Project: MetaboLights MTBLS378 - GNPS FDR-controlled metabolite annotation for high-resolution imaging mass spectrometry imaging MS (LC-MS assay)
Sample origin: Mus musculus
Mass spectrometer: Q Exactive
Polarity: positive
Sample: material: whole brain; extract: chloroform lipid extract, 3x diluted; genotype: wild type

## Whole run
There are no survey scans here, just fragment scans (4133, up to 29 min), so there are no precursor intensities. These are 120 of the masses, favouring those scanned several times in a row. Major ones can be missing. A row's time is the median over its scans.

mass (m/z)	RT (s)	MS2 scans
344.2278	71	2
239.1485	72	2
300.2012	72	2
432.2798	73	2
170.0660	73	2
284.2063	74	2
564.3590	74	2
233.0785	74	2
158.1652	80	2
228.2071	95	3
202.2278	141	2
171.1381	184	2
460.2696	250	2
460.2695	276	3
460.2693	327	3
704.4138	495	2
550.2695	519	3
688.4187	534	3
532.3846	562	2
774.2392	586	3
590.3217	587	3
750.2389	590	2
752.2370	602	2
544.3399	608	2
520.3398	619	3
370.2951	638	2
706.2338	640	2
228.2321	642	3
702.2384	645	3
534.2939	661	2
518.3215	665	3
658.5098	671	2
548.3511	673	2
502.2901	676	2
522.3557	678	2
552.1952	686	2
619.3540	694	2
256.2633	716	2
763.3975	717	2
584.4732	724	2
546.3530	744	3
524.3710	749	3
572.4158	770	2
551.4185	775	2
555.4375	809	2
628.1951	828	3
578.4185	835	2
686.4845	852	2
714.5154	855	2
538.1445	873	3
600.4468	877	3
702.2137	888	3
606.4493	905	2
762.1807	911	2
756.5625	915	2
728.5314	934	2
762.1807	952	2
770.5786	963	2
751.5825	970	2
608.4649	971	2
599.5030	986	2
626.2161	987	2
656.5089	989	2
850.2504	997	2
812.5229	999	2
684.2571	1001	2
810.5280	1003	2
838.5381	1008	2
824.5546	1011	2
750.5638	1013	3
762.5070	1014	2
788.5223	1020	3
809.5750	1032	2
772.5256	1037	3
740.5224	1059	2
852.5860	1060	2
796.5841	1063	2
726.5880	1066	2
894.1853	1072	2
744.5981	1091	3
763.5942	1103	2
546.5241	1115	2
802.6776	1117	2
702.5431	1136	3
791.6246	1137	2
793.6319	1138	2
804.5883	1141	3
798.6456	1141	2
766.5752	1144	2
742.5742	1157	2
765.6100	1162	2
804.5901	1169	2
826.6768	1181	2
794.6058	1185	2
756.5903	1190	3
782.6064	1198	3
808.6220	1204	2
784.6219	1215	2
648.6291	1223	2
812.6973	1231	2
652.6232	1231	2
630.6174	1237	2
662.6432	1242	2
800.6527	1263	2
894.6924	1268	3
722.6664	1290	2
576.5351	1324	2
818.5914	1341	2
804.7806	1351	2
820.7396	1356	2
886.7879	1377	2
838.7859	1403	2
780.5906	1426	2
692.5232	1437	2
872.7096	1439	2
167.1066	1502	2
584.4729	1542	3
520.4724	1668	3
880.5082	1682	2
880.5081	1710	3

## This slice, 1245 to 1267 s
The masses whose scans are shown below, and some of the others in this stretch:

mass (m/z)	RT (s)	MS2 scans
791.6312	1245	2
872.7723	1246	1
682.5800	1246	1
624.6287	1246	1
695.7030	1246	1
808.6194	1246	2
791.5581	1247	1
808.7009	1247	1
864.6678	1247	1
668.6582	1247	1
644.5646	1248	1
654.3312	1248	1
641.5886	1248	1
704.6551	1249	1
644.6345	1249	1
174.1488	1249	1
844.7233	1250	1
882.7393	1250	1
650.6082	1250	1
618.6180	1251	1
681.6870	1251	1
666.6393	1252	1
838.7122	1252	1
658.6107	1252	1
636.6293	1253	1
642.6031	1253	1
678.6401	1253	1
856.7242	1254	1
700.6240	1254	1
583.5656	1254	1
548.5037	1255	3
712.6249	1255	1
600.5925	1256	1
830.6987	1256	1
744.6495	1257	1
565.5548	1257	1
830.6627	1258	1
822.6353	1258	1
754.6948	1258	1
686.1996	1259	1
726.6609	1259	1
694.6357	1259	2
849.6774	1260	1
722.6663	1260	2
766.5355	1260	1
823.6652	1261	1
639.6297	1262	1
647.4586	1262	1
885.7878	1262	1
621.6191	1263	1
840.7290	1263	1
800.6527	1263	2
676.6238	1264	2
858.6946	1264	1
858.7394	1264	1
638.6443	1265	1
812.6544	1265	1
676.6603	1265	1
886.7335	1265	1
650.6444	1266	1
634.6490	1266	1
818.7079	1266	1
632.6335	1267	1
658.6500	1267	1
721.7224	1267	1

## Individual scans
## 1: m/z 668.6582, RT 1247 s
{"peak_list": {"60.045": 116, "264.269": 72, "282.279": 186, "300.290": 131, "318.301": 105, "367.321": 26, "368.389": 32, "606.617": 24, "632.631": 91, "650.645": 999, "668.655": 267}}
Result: A weak lead: Cer 42:0;O3, C42H85NO4, [M+H]+. (p = 0.66).
Peak formulas, by exact mass: 668.655 precursor; 650.645 C42H84NO3+; 318.301 C18H40NO3+; 300.290 C18H38NO2+; 282.279 C18H36NO+; 264.269 C18H34N+; 60.045 C2H6NO+

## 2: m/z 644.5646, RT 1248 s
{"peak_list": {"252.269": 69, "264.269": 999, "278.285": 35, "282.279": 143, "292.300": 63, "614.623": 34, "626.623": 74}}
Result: Tentative composition C41H74NO4+. (p = 0.60).
Peak formulas, by exact mass: 292.300 C20H38N+; 282.279 C18H36NO+; 264.269 C18H34N+; 252.269 C17H34N+

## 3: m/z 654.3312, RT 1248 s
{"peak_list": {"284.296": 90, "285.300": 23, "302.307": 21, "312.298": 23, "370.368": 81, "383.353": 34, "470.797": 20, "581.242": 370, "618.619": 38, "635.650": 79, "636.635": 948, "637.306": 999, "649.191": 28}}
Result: Tentatively CC(C)(C)c1ccc(OP2(=O)OCC3(CO2)COP(=O)(Oc2ccc(C(C)(C)C)cc2C(C)(C)C)OC3)c(C(C)(C)C)c1 (C33H50O8P2, [M+NH4]+). A better scan would help confirm this. (p = 0.58).
Peak formulas, by exact mass: 637.306 C33H51O8P2+; 581.242 C29H43O8P2+; 370.368 C23H48NO2+; 284.296 C18H38NO+
Possible structures for C33H50O8P2 [M+NH4]+ (probability): CC(C)(C)c1ccc(OP2(=O)OCC3(CO2)COP(=O)(Oc2ccc(C(C)(C)C)cc2C(C)(C)C)OC3)c(C(C)(C)C)c1 0.58; none of these 0.42

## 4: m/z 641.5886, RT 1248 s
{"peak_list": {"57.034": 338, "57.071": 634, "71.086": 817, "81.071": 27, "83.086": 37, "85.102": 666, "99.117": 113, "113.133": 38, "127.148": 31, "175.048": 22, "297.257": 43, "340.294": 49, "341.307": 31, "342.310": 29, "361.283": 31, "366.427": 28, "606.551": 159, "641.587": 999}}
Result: Precursor loses H2O + NH3 to 606.551. By mass alone: 99.117 C7H15+, 85.102 C6H13+.

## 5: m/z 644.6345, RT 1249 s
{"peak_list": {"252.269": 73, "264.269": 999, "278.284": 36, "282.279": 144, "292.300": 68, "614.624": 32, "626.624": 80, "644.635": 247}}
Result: Composition C43H82NO2+; not identified further. (p = 0.99). Class: Sphingolipids.
Peak formulas, by exact mass: 644.635 precursor; 626.624 C43H80NO+; 292.300 C20H38N+; 282.279 C18H36NO+; 264.269 C18H34N+; 252.269 C17H34N+

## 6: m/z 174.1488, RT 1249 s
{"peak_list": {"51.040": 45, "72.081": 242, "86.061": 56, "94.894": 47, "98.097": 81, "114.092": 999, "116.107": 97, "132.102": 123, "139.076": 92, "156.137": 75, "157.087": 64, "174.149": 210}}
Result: Ion C9H20NO2+, likely [M+H]+ of C9H19NO2; structure open. (p = 0.96).
Peak formulas, by exact mass: 174.149 precursor; 156.137 C9H18NO+; 132.102 C6H14NO2+; 116.107 C6H14NO+; 114.092 C6H12NO+; 98.097 C6H12N+; 86.061 C4H8NO+; 72.081 C4H10N+
Possible structures for C9H19NO2 [M+H]+ (probability): CC(=O)CC(C)NC(C)(C)CO (in silico) 0.14; none of these 0.86

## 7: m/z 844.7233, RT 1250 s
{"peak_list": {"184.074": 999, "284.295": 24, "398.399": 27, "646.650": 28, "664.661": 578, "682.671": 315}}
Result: Precursor loses C6H10O5 to 682.671, C6H12O6 to 664.661.

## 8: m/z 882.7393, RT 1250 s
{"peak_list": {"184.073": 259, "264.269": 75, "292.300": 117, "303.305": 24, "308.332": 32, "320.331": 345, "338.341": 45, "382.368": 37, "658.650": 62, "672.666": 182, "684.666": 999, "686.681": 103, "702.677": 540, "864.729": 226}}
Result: A weak lead: HexCer 46:2;O3, C52H99NO9, [M+H]+. (p = 0.93).
Peak formulas, by exact mass: 864.729 C52H98NO8+; 702.677 C46H88NO3+; 686.681 C46H88NO2+; 684.666 C46H86NO2+; 672.666 C45H86NO2+; 658.650 C44H84NO2+; 338.341 C22H44NO+; 320.331 C22H42N+; 292.300 C20H38N+; 264.269 C18H34N+

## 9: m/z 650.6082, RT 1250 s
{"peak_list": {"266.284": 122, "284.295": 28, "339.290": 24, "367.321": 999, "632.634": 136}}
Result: Tentative composition C41H80NO4+.
Peak formulas, by exact mass: 367.321 C23H43O3+; 266.284 C18H36N+

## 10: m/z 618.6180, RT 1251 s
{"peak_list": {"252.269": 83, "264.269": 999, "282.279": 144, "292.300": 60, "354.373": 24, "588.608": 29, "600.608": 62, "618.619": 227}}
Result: Composition C41H80NO2+; not identified further. (p = 1.00). Class: Sphingolipids.
Peak formulas, by exact mass: 618.619 precursor; 600.608 C41H78NO+; 292.300 C20H38N+; 282.279 C18H36NO+; 264.269 C18H34N+; 252.269 C17H34N+

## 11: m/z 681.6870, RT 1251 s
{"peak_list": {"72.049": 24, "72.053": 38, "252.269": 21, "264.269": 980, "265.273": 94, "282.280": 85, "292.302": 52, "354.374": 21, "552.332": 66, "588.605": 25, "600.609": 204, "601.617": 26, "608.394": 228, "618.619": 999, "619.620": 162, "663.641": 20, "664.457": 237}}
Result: Candidate ion formulas, none certain: C43H89N2O3+, score 0.53. If right, neutral C43H88N2O3, [M+H]+. If C43H89N2O3+: assigned product ions: 618.619 C41H80NO2+, 600.609 C41H78NO+, 282.280 C18H36NO+, 264.269 C18H34N+.

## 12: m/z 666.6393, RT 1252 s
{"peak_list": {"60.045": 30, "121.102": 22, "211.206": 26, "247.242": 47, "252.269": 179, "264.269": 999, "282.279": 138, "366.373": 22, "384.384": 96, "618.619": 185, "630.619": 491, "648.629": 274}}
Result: Ion C42H84NO4+, likely [M+H]+ of C42H83NO4; structure open. (p = 0.98). Class: Sphingolipids.
Peak formulas, by exact mass: 648.629 C42H82NO3+; 630.619 C42H80NO2+; 618.619 C41H80NO2+; 384.384 C24H50NO2+; 282.279 C18H36NO+; 264.269 C18H34N+; 252.269 C17H34N+; 247.242 C18H31+

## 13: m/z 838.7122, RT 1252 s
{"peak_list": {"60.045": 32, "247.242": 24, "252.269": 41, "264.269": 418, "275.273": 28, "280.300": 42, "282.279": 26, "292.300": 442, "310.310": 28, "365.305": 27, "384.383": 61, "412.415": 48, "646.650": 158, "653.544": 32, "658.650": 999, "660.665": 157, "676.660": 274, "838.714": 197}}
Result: hexosylceramide; HexCer 44:2;O2; C50H95NO8; [M+H]+.
Peak formulas, by exact mass: 838.714 precursor; 676.660 C44H86NO3+; 660.665 C44H86NO2+; 658.650 C44H84NO2+; 646.650 C43H84NO2+; 412.415 C26H54NO2+; 384.383 C24H50NO2+; 292.300 C20H38N+; 280.300 C19H38N+; 264.269 C18H34N+; 252.269 C17H34N+

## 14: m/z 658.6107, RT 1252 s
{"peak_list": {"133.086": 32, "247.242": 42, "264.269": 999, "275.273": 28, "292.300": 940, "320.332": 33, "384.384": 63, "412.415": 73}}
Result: Candidate ion formulas, none certain: C43H80NO3+, score 0.50. If C43H80NO3+: peaks explained: 412.415 C26H54NO2+, 384.384 C24H50NO2+, 292.300 C20H38N+, 264.269 C18H34N+, 247.242 C18H31+.

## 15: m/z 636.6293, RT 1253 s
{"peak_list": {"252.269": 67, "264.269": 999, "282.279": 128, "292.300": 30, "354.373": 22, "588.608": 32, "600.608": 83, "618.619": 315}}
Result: Level 3: Cer 18:1;O2/23:0 | C41H81NO3 | [M+H]+.
Peak formulas, by exact mass: 618.619 C41H80NO2+; 600.608 C41H78NO+; 282.279 C18H36NO+; 264.269 C18H34N+; 252.269 C17H34N+

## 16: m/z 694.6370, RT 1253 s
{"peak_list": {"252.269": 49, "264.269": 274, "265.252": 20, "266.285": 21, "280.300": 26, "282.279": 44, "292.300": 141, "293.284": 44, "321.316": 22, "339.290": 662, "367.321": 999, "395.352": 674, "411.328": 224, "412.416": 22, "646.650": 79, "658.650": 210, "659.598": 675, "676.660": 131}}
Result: Composition C43H84NO5+; not identified further. (p = 0.99). Class: Glycerolipids.
Peak formulas, by exact mass: 659.598 C43H79O4+; 395.352 C25H47O3+; 367.321 C23H43O3+; 339.290 C21H39O3+; 293.284 C20H37O+; 292.300 C20H38N+; 282.279 C18H36NO+; 264.269 C18H34N+; 252.269 C17H34N+

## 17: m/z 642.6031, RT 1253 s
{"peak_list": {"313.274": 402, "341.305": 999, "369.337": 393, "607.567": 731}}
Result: Lipid: DG 36:0 (C39H76O5, [M+NH4]+).
Peak formulas, by exact mass: 607.567 C39H75O4+; 369.337 C23H45O3+; 341.305 C21H41O3+; 313.274 C19H37O3+

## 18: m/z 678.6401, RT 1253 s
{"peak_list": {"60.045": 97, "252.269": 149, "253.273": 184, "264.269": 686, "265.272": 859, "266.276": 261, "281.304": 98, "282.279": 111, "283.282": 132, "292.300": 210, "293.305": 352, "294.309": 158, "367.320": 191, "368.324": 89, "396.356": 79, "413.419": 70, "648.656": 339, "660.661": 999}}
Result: Tentative composition C43H84NO4+. Much of the strong signal is not assigned to this ion.

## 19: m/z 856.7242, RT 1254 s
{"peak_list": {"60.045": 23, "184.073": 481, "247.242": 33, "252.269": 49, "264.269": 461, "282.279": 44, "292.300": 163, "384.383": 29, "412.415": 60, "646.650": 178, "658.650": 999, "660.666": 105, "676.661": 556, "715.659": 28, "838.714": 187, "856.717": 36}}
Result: Precursor loses H2O to 838.714, C6H12O6 to 676.661.

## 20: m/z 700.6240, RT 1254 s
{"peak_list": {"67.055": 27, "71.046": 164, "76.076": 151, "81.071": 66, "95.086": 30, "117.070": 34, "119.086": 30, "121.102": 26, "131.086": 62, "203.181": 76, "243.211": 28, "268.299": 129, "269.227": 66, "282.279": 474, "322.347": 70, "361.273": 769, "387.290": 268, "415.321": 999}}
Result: Probably Cer 43:2;O3, C43H83NO4, as [M+Na]+. This ion alone may not settle the call. (p = 0.80).
Peak formulas, by exact mass: 415.321 C25H44NaO3+; 361.273 C23H37O3+; 322.347 C22H44N+; 282.279 C18H36NO+; 269.227 C20H29+; 268.299 C18H38N+; 203.181 C15H23+; 131.086 C10H11+; 81.071 C6H9+; 76.076 C3H10NO+

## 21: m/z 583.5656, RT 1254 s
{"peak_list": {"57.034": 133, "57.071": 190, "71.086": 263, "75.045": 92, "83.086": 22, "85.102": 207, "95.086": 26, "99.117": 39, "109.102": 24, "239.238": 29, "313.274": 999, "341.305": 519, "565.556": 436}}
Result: Composition C37H75O4+; not identified further. (p = 1.00). Class: Glycerolipids.
Peak formulas, by exact mass: 565.556 C37H73O3+; 341.305 C21H41O3+; 313.274 C19H37O3+; 85.102 C6H13+; 75.045 C3H7O2+; 71.086 C5H11+; 57.071 C4H9+; 57.034 C3H5O+

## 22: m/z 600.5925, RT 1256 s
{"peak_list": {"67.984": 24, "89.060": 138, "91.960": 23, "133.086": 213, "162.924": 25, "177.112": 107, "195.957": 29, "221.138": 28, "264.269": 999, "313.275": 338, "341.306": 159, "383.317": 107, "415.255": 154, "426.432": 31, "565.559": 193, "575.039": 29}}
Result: Composition C37H78NO4+; not identified further. (p = 0.99). Class: Glycerolipids.
Peak formulas, by exact mass: 313.275 C19H37O3+; 264.269 C18H34N+

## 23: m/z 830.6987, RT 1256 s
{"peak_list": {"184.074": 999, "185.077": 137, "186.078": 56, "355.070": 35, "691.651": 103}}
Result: [M+H]+ of PC O-40:1, C48H96NO7P (rule-based lipid annotation).

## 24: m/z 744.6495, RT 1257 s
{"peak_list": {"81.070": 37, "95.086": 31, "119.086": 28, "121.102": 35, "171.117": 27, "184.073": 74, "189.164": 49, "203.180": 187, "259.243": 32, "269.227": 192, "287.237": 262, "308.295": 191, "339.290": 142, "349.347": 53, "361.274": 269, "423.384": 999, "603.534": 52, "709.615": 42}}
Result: Lipid: DG 20:4_24:1 (C47H82O5, [M+NH4]+).
Peak formulas, by exact mass: 709.615 C47H81O4+; 603.534 C39H71O4+; 423.384 C27H51O3+; 361.274 C23H37O3+; 349.347 C24H45O+; 339.290 C21H39O3+; 308.295 C20H38NO+; 287.237 C20H31O+; 269.227 C20H29+; 203.180 C15H23+; 189.164 C14H21+

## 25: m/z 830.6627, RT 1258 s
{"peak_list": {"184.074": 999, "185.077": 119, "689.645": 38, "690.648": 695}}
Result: [M+H]+ of PE 42:1, C47H92NO8P. (p = 0.95)

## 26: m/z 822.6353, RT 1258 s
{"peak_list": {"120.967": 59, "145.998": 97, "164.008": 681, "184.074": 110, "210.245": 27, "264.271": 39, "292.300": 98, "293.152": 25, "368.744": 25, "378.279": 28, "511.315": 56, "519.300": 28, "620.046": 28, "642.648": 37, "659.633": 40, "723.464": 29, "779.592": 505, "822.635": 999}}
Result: Tentative composition C46H90NNaO7P+.
Peak formulas, by exact mass: 822.635 precursor; 779.592 C44H85NaO7P+; 511.315 C26H49NaO6P+; 378.279 C26H36NO+; 292.300 C20H38N+; 164.008 C2H8NNaO4P+; 145.998 C2H6NNaO3P+

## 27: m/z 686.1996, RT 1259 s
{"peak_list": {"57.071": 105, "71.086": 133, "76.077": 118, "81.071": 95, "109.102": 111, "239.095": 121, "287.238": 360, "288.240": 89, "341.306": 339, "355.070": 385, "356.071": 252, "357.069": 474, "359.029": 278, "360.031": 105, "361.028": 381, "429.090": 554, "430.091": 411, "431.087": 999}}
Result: By mass alone: 109.102 C8H13+, 81.071 C6H9+.

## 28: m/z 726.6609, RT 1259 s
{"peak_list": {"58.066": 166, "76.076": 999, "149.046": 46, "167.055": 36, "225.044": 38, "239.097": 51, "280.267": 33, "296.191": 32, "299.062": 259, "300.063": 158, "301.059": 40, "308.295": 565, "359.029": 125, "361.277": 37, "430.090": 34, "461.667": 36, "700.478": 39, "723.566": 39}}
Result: Tentative composition C44H88NO6+. (p = 0.74).
Peak formulas, by exact mass: 308.295 C20H38NO+; 76.076 C3H10NO+; 58.066 C3H8N+

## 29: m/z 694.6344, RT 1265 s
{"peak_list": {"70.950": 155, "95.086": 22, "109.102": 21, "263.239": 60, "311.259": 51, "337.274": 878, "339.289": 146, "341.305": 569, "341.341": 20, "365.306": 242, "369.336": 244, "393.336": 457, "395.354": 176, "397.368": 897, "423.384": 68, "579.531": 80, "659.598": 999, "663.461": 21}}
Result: diacylglycerol; DG 40:2; C43H80O5; [M+NH4]+.
Peak formulas, by exact mass: 659.598 C43H79O4+; 423.384 C27H51O3+; 397.368 C25H49O3+; 395.354 C25H47O3+; 393.336 C25H45O3+; 369.336 C23H45O3+; 365.306 C23H41O3+; 341.305 C21H41O3+; 339.289 C21H39O3+; 337.274 C21H37O3+; 311.259 C19H35O3+

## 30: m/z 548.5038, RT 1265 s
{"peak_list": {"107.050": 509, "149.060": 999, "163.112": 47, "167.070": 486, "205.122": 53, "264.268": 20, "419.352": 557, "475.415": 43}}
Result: [M+NH4]+ of C35H62O3; probably Irganox 1076, CCCCCCCCCCCCCCCCCCOC(=O)CCc1cc(C(C)(C)C)c(O)c(C(C)(C)C)c1 or a near isomer. (p = 0.73). Class: Fatty Acyls.
Peak formulas, by exact mass: 475.415 C31H55O3+; 419.352 C27H47O3+; 205.122 C13H17O2+; 167.070 C9H11O3+; 163.112 C11H15O+; 149.060 C9H9O2+; 107.050 C7H7O+

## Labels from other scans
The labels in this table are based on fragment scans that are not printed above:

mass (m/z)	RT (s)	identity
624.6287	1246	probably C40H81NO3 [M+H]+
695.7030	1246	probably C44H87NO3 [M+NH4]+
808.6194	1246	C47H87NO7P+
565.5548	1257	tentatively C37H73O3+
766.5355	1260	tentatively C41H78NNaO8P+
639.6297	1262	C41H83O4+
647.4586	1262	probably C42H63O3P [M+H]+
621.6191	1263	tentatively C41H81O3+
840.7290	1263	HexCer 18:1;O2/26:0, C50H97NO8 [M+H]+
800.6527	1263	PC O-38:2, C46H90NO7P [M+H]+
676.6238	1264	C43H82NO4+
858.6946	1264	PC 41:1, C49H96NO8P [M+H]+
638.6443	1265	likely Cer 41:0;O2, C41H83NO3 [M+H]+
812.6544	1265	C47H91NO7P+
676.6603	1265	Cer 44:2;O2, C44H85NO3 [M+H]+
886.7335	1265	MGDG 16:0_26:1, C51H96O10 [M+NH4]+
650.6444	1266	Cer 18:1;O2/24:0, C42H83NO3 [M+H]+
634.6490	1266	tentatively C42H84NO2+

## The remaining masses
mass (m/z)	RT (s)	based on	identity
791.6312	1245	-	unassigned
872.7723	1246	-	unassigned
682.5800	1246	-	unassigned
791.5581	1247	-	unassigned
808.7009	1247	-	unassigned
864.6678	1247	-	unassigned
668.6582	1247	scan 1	tentatively Cer 42:0;O3, C42H85NO4 [M+H]+
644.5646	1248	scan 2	tentatively C41H74NO4+
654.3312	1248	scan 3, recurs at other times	tentatively CC(C)(C)c1ccc(OP2(=O)OCC3(CO2)COP(=O)(Oc2ccc(C(C)(C)C)cc2C(C)(C)C)OC3)c(C(C)(C)C)c1, C33H50O8P2 [M+NH4]+, usually a lab contaminant (perhaps background, or a peak's tail)
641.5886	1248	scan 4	unassigned
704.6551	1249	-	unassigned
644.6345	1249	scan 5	C43H82NO2+
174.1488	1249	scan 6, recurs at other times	probably C9H19NO2 [M+H]+ (perhaps background, or a peak's tail)
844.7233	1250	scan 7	unassigned
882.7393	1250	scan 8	tentatively HexCer 46:2;O3, C52H99NO9 [M+H]+
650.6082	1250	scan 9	tentatively C41H80NO4+
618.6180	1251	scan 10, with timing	probably [M+H-H2O]+ of the molecule that gives 636.6293 (Cer 18:1;O2/23:0)
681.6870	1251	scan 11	unassigned
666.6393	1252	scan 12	probably C42H83NO4 [M+H]+
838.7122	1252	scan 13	HexCer 44:2;O2, C50H95NO8 [M+H]+
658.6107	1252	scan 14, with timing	probably [M+Na]+ of the molecule that gives 636.6293 (Cer 18:1;O2/23:0)
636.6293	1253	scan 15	Cer 18:1;O2/23:0, C41H81NO3 [M+H]+
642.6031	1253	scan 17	DG 36:0, C39H76O5 [M+NH4]+
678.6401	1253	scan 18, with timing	probably [M+H]+ of the molecule that gives 700.6240 (likely Cer 43:2;O3)
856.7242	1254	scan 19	unassigned
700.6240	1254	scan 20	likely Cer 43:2;O3, C43H83NO4 [M+Na]+
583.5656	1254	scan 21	C37H75O4+
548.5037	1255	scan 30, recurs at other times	likely Irganox 1076 or an isomer, C35H62O3 [M+NH4]+, usually a lab contaminant (perhaps background, or a peak's tail)
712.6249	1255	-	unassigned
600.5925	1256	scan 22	C37H78NO4+
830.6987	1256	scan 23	PC O-40:1, C48H96NO7P [M+H]+
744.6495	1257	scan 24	DG 20:4_24:1, C47H82O5 [M+NH4]+
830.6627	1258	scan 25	PE 42:1, C47H92NO8P [M+H]+
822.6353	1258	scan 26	tentatively C46H90NNaO7P+
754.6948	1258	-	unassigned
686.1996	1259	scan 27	unassigned
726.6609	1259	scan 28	tentatively C44H88NO6+
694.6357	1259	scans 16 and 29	DG 40:2, C43H80O5 [M+NH4]+
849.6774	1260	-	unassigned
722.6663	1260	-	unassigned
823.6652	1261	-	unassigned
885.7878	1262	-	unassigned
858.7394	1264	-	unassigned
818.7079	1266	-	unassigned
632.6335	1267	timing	probably [M+H-H2O]+ of the molecule that gives 650.6444 (Cer 18:1;O2/24:0)
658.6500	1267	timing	probably [M+H-H2O]+ of the molecule that gives 676.6603 (Cer 44:2;O2)
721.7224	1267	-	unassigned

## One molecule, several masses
- At 1253 s, 3 masses probably come from one molecule, Cer 18:1;O2/23:0 (C41H81NO3): 636.6293 [M+H]+, 658.6107 [M+Na]+ and 618.6180 [M+H-H2O]+.
- At 1254 s, 2 masses probably come from one molecule, likely Cer 43:2;O3 (C43H83NO4): 700.6240 [M+Na]+ and 678.6401 [M+H]+.
- At 1265 s, 2 masses probably come from one molecule, Cer 44:2;O2 (C44H85NO3): 676.6603 [M+H]+ and 658.6500 [M+H-H2O]+.
- At 1266 s, 2 masses probably come from one molecule, Cer 18:1;O2/24:0 (C42H83NO3): 650.6444 [M+H]+ and 632.6335 [M+H-H2O]+.